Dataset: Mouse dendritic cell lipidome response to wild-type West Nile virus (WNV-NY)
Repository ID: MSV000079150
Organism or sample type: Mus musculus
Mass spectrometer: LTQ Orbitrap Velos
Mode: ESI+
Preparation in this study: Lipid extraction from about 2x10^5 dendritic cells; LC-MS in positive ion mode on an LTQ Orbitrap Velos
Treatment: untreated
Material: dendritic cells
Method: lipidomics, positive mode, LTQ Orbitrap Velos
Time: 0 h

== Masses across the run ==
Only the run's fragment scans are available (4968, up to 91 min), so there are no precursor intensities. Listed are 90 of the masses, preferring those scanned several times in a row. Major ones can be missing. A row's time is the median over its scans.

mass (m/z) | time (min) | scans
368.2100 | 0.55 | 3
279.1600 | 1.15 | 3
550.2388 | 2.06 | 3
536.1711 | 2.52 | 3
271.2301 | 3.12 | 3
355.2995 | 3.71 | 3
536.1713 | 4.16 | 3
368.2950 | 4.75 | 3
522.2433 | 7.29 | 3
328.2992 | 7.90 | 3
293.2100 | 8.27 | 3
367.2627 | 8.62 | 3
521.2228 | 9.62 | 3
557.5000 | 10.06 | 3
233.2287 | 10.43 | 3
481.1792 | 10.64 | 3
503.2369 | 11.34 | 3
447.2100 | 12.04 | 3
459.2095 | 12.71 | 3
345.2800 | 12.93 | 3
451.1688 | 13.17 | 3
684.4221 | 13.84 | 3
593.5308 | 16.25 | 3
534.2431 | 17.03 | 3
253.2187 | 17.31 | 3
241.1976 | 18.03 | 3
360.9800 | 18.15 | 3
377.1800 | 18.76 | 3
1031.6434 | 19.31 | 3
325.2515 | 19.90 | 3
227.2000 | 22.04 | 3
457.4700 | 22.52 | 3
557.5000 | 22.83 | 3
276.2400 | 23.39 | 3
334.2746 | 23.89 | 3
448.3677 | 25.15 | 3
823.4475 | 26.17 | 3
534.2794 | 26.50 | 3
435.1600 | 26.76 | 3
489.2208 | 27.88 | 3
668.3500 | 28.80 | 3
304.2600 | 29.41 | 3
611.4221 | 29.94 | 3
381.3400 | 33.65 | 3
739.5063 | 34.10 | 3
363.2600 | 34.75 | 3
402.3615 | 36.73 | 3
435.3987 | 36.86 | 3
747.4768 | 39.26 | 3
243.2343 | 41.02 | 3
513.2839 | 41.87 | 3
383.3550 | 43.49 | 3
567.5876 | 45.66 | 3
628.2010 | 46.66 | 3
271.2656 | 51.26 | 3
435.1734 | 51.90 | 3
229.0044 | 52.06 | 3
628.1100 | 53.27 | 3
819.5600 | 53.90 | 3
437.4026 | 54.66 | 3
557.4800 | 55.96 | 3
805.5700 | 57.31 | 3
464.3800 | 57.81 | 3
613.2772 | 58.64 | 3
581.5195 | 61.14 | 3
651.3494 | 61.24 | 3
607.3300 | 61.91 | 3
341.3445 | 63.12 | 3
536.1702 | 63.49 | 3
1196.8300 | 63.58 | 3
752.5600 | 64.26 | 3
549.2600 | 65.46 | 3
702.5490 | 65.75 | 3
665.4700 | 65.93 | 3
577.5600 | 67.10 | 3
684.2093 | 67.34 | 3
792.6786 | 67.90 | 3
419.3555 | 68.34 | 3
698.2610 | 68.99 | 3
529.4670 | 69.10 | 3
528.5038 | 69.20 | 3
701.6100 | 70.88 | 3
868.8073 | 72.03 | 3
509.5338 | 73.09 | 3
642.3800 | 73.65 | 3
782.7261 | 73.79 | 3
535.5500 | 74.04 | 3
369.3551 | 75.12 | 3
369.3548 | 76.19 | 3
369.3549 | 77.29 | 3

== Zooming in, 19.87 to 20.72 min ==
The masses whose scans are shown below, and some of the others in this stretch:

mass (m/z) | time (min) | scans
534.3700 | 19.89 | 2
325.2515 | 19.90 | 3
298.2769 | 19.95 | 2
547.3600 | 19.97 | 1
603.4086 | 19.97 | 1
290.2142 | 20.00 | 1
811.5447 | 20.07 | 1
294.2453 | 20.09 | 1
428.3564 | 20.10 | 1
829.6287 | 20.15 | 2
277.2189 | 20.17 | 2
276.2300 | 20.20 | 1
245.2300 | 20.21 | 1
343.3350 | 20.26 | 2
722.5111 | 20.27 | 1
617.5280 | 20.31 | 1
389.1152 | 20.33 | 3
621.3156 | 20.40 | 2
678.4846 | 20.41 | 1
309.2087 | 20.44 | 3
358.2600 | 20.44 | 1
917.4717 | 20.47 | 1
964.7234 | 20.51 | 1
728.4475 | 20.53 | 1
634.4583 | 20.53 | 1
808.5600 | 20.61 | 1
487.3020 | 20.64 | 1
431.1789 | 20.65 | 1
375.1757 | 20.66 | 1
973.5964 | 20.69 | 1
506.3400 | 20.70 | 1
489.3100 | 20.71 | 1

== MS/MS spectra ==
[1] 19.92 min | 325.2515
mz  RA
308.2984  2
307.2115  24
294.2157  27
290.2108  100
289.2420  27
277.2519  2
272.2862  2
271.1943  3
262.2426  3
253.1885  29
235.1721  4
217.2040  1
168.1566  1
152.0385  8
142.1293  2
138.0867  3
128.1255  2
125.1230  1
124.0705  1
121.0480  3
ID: Ion formula C18H33N2O3+; adduct and structure open. This scan alone may not settle the call.

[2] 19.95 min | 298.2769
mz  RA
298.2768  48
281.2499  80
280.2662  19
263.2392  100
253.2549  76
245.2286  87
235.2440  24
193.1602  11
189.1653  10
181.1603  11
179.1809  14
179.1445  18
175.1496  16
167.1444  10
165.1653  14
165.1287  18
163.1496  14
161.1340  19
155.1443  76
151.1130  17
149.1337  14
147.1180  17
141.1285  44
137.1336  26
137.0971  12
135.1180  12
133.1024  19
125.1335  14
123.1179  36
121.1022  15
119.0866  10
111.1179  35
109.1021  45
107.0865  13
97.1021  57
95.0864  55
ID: Ion formula C18H36NO2+; adduct and structure open. Estimated probability 1.00.
Assigned peaks: 298.2768 precursor | 281.2499 C18H33O2+ | 280.2662 C18H34NO+ | 263.2392 C18H31O+ | 253.2549 C17H33O+ | 245.2286 C18H29+ | 235.2440 C17H31+ | 181.1603 C12H21O+ | 179.1809 C13H23+ | 167.1444 C11H19O+ | 165.1653 C12H21+ | 163.1496 C12H19+ | 161.1340 C12H17+ | 155.1443 C10H19O+ | 151.1130 C10H15O+ | 149.1337 C11H17+ | 147.1180 C11H15+ | 141.1285 C9H17O+ | 137.1336 C10H17+ | 137.0971 C9H13O+ | 135.1180 C10H15+ | 133.1024 C10H13+ | 125.1335 C9H17+ | 123.1179 C9H15+ | 121.1022 C9H13+ | 119.0866 C9H11+ | 111.1179 C8H15+ | 109.1021 C8H13+ | 107.0865 C8H11+ | 97.1021 C7H13+ | 95.0864 C7H11+

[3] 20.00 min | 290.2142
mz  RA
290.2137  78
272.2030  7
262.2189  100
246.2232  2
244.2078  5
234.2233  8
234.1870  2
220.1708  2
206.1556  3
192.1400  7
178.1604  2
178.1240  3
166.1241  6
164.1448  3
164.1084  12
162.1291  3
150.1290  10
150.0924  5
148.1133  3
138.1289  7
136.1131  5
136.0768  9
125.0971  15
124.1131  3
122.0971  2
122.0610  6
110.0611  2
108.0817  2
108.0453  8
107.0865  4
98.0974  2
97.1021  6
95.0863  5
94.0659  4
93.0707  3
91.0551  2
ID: Ion formula C18H28NO2+; adduct and structure open. Estimated probability 0.97.
Assigned peaks: 290.2137 precursor | 272.2030 C18H26NO+ | 262.2189 C17H28NO+ | 244.2078 C17H26N+ | 234.2233 C16H28N+ | 192.1400 C12H18NO+ | 166.1241 C10H16NO+ | 164.1084 C10H14NO+ | 150.1290 C10H16N+ | 150.0924 C9H12NO+ | 138.1289 C9H16N+ | 136.1131 C9H14N+ | 136.0768 C8H10NO+ | 125.0971 C8H13O+ | 122.0610 C7H8NO+ | 108.0453 C6H6NO+ | 97.1021 C7H13+ | 95.0863 C7H11+

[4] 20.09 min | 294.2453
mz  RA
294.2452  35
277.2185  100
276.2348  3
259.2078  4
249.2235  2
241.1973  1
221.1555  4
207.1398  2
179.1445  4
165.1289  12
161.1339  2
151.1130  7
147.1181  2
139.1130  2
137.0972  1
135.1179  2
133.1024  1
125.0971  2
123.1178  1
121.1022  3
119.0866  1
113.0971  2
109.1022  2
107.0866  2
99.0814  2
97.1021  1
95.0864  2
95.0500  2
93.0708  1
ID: Ion formula C18H32NO2+; adduct and structure open. Estimated probability 1.00.
Assigned peaks: 294.2452 precursor | 277.2185 C18H29O2+ | 221.1555 C14H21O2+ | 165.1289 C11H17O+ | 151.1130 C10H15O+

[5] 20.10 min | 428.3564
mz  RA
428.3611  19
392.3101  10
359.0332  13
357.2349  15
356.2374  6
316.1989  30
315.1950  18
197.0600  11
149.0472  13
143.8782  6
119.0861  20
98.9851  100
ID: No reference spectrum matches. Formula: undetermined. Low-mass fragments fit 149.0472 C6H5N4O+, 119.0861 C9H11+.

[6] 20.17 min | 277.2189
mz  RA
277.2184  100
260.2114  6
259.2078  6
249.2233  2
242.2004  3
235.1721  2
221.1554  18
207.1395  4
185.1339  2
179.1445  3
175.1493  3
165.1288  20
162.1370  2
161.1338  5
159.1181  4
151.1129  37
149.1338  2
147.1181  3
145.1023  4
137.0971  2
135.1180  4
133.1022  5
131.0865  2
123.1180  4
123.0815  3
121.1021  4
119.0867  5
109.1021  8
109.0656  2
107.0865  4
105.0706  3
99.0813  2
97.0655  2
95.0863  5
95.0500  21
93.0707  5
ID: Ion formula C18H29O2+; adduct and structure open. Estimated probability 1.00.
Assigned peaks: 277.2184 precursor | 259.2078 C18H27O+ | 249.2233 C17H29O+ | 235.1721 C15H23O2+ | 221.1554 C14H21O2+ | 207.1395 C13H19O2+ | 179.1445 C12H19O+ | 175.1493 C13H19+ | 165.1288 C11H17O+ | 161.1338 C12H17+ | 159.1181 C12H15+ | 151.1129 C10H15O+ | 149.1338 C11H17+ | 147.1181 C11H15+ | 145.1023 C11H13+ | 137.0971 C9H13O+ | 135.1180 C10H15+ | 133.1022 C10H13+ | 131.0865 C10H11+ | 123.1180 C9H15+ | 123.0815 C8H11O+ | 121.1021 C9H13+ | 119.0867 C9H11+ | 109.1021 C8H13+ | 109.0656 C7H9O+ | 107.0865 C8H11+ | 105.0706 C8H9+ | 99.0813 C6H11O+ | 97.0655 C6H9O+ | 95.0863 C7H11+ | 95.0500 C6H7O+ | 93.0707 C7H9+

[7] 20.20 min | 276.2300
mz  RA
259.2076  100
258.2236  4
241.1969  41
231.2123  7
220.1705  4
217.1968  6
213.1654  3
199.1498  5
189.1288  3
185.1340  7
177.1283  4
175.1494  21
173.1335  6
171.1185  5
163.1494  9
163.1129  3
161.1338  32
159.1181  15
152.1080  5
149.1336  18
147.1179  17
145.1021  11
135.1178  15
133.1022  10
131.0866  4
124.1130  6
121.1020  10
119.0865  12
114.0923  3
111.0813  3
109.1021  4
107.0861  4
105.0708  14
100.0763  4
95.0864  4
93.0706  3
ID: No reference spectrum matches. Formula: undetermined. Low-mass fragments fit 124.1130 C8H14N+.

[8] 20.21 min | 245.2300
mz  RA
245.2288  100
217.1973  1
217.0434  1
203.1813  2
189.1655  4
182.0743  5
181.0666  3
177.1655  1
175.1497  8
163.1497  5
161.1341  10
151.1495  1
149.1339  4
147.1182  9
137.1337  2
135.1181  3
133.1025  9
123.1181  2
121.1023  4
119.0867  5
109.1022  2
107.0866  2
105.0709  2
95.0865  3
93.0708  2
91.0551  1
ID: Ion formula C18H29+; adduct and structure open. Estimated probability 1.00.
Assigned peaks: 245.2288 precursor | 217.1973 C16H25+ | 203.1813 C15H23+ | 189.1655 C14H21+ | 177.1655 C13H21+ | 175.1497 C13H19+ | 163.1497 C12H19+ | 161.1341 C12H17+ | 151.1495 C11H19+ | 149.1339 C11H17+ | 147.1182 C11H15+ | 137.1337 C10H17+ | 135.1181 C10H15+ | 133.1025 C10H13+ | 123.1181 C9H15+ | 121.1023 C9H13+ | 119.0867 C9H11+ | 109.1022 C8H13+ | 107.0866 C8H11+ | 105.0709 C8H9+ | 95.0865 C7H11+ | 93.0708 C7H9+ | 91.0551 C7H7+
Structure candidates for C18H30O [M+H-H2O]+, most likely first: octadeca-7,9,12,15-tetraen-6-ol, CCC=CCC=CCC=CC=CC(O)CCCCC (26%) | octadeca-3,6,10,12-tetraen-9-ol, CCC=CCC=CCC(O)C=CC=CCCCCC (6%) | octadeca-4,6,9,12-tetraen-3-ol, CCCCCC=CCC=CCC=CC=CC(O)CC (4%) | other (64%)

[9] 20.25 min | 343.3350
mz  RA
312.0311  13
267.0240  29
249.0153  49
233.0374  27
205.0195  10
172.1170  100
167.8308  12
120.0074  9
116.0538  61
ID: Best ion formula, uncertain: C20H43N2O2+.

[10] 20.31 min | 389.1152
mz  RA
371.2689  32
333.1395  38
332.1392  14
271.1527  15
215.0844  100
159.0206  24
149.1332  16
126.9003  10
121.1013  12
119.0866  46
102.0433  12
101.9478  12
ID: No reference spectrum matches. Formula: undetermined. Low-mass fragments fit 149.1332 C11H17+, 119.0866 C9H11+.

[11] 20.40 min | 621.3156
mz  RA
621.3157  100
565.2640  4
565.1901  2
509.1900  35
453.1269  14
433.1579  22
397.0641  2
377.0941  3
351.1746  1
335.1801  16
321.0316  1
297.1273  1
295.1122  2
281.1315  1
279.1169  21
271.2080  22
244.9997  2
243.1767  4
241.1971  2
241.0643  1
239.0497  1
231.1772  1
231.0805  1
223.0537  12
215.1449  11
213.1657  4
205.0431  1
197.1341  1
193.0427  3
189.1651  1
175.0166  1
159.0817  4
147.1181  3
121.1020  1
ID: Ion C33H51O7P2+, likely [M+H]+ of C33H50O7P2; structure open. Estimated probability 0.96.
Assigned peaks: 621.3157 precursor | 509.1900 C25H35O7P2+ | 453.1269 C21H27O7P2+ | 433.1579 C19H31O7P2+ | 397.0641 C17H19O7P2+ | 377.0941 C15H23O7P2+ | 335.1801 C19H28O3P+ | 295.1122 C15H20O4P+ | 279.1169 C15H20O3P+ | 271.2080 C19H27O+ | 244.9997 C5H11O7P2+ | 243.1767 C17H23O+ | 241.1971 C18H25+ | 241.0643 C11H14O4P+ | 223.0537 C11H12O3P+ | 215.1449 C15H19O+ | 213.1657 C16H21+ | 189.1651 C14H21+ | 159.0817 C11H11O+ | 147.1181 C11H15+ | 121.1020 C9H13+

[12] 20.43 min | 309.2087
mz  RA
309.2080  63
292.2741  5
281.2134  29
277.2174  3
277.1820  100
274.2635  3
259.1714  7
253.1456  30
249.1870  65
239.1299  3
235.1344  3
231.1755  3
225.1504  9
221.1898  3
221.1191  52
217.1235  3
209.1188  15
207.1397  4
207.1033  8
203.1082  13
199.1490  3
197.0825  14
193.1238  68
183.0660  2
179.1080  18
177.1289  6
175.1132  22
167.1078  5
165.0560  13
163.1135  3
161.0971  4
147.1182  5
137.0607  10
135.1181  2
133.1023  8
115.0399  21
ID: Ion formula C18H29O4+; adduct and structure open. Estimated probability 0.93.
Assigned peaks: 309.2080 precursor | 281.2134 C17H29O3+ | 277.1820 C17H25O3+ | 259.1714 C17H23O2+ | 253.1456 C14H21O4+ | 249.1870 C16H25O2+ | 225.1504 C13H21O3+ | 221.1191 C13H17O3+ | 209.1188 C12H17O3+ | 207.1033 C12H15O3+ | 197.0825 C10H13O4+ | 193.1238 C12H17O2+ | 179.1080 C11H15O2+ | 177.1289 C12H17O+ | 175.1132 C12H15O+ | 167.1078 C10H15O2+ | 165.0560 C9H9O3+ | 147.1182 C11H15+ | 137.0607 C8H9O2+ | 133.1023 C10H13+ | 115.0399 C5H7O3+

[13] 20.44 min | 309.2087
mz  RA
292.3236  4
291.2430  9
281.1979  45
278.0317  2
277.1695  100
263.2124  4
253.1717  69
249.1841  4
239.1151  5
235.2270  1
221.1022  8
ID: Ion formula C18H29O4+; adduct and structure open. This scan alone may not settle the call. Some main peaks are unassigned, so the spectrum may be mixed.

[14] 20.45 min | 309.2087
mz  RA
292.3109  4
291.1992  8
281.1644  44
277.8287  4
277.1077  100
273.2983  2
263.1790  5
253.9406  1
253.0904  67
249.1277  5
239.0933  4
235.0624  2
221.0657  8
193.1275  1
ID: Ion formula C18H29O4+; adduct and structure open. This scan alone may not settle the call. Some main peaks are unassigned, so the spectrum may be mixed.

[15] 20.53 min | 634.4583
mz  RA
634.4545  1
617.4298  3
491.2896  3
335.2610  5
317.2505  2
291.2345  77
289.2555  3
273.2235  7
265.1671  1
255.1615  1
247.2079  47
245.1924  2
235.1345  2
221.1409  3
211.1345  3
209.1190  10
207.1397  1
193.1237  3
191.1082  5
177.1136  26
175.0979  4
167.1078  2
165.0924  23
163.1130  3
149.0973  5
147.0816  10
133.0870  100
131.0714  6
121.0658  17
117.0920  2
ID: [M+NH4]+ of C33H60O10; best candidate, uncertain: Nonoxynol-9, CCCCCCCCCc1ccc(OCCOCCOCCOCCOCCOCCOCCOCCOCCO)cc1. Estimated probability 0.52. Likely class: Phenol ethers.
Assigned peaks: 634.4545 precursor | 335.2610 C21H35O3+ | 291.2345 C19H31O2+ | 273.2235 C19H29O+ | 247.2079 C17H27O+ | 209.1190 C12H17O3+ | 191.1082 C12H15O2+ | 177.1136 C8H17O4+ | 165.0924 C10H13O2+ | 149.0973 C10H13O+ | 147.0816 C10H11O+ | 133.0870 C6H13O3+ | 131.0714 C6H11O3+ | 121.0658 C8H9O+
Structure candidates for C33H60O10 [M+NH4]+, most likely first: Nonoxynol-9, CCCCCCCCCc1ccc(OCCOCCOCCOCCOCCOCCOCCOCCOCCO)cc1 (52%) | CCC(C)CCC(CC)c1ccc(OCCOCCOCCOCCOCCOCCOCCOCCOCCO)cc1 (7%) | CCC(C)CC(C)(CC)c1ccc(OCCOCCOCCOCCOCCOCCOCCOCCOCCO)cc1 (6%) | CCCCCCC(C)(C)c1ccc(OCCOCCOCCOCCOCCOCCOCCOCCOCCO)cc1 (5%) | other (30%)

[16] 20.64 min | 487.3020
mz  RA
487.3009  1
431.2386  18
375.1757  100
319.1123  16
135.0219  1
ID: Ion C29H44O4P+, likely [M+H]+ of C29H43O4P; structure open. Estimated probability 0.92. Likely class: Organic phosphoric acids and derivatives.
Assigned peaks: 487.3009 precursor | 431.2386 C25H36O4P+ | 375.1757 C21H28O4P+ | 319.1123 C17H20O4P+
Structure candidates for C29H43O4P [M+H]+, most likely first: CC(C)(C)c1cc2c(c(C(C)(C)C)c1)OP(=O)(O)Oc1c(cc(C(C)(C)C)cc1C(C)(C)C)C2 (53%) | CC(C)(C)c1ccc2c(C(C)(C)C)c1Cc1c(C(C)(C)C)ccc(c1C(C)(C)C)OP(=O)(O)O2 (4%) | COP1(=O)Oc2c(cc(C(C)(C)C)cc2C(C)(C)C)-c2cc(C(C)(C)C)cc(C(C)(C)C)c2O1 (4%) | CC(C)(C)c1cc2c(c(C(C)(C)C)c1)Cc1c(cc(C(C)(C)C)cc1C(C)(C)C)OP(=O)(O)O2 (4%) | other (35%)

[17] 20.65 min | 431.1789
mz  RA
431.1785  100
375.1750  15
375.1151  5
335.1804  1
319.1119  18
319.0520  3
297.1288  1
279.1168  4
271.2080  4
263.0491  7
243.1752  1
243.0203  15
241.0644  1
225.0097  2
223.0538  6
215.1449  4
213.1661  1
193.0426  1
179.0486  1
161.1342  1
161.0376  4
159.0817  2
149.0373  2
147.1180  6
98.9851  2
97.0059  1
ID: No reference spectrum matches. Formula: undetermined. Precursor loses C4H8 to 375.1151. Low-mass fragments fit 147.1180 C11H15+.

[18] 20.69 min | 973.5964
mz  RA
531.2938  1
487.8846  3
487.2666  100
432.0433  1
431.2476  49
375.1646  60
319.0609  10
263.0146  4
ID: Best ion formula, uncertain: C58H87O8P2+. Another ion of the same compound would help confirm this.

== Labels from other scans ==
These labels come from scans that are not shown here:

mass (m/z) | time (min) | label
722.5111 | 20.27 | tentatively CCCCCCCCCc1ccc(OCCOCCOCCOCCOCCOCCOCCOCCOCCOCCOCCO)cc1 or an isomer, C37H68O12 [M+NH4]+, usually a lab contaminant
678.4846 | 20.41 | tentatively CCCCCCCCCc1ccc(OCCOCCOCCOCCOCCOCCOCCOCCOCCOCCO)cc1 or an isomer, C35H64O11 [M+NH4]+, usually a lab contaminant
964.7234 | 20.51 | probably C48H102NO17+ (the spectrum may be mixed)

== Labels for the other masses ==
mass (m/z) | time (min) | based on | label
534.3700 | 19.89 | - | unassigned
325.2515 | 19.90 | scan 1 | probably C18H33N2O3+
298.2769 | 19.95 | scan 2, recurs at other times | C18H36NO2+ (perhaps background, or a peak's tail)
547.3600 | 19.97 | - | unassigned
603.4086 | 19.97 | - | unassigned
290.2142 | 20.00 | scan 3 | C18H28NO2+
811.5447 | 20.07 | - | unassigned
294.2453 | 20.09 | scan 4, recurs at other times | C18H32NO2+ (perhaps background, or a peak's tail)
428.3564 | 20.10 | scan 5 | unassigned
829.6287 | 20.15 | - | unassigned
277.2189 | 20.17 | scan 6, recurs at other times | C18H29O2+ (perhaps background, or a peak's tail)
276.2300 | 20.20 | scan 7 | unassigned
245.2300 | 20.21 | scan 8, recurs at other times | C18H29+ (perhaps background, or a peak's tail)
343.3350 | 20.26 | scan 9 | tentatively C20H43N2O2+
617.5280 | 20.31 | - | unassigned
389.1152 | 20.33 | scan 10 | unassigned
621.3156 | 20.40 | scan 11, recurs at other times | probably C33H50O7P2 [M+H]+ (perhaps background, or a peak's tail)
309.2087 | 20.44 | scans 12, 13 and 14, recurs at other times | C18H29O4+ (perhaps background, or a peak's tail)
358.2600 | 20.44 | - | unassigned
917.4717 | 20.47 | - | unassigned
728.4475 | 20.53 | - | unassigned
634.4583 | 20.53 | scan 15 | tentatively Nonoxynol-9, C33H60O10 [M+NH4]+, usually a lab contaminant
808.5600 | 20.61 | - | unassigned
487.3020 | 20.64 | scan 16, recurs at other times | probably C29H43O4P [M+H]+ (perhaps background, or a peak's tail)
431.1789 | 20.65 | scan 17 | unassigned
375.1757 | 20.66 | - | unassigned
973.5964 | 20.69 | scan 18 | tentatively C58H87O8P2+
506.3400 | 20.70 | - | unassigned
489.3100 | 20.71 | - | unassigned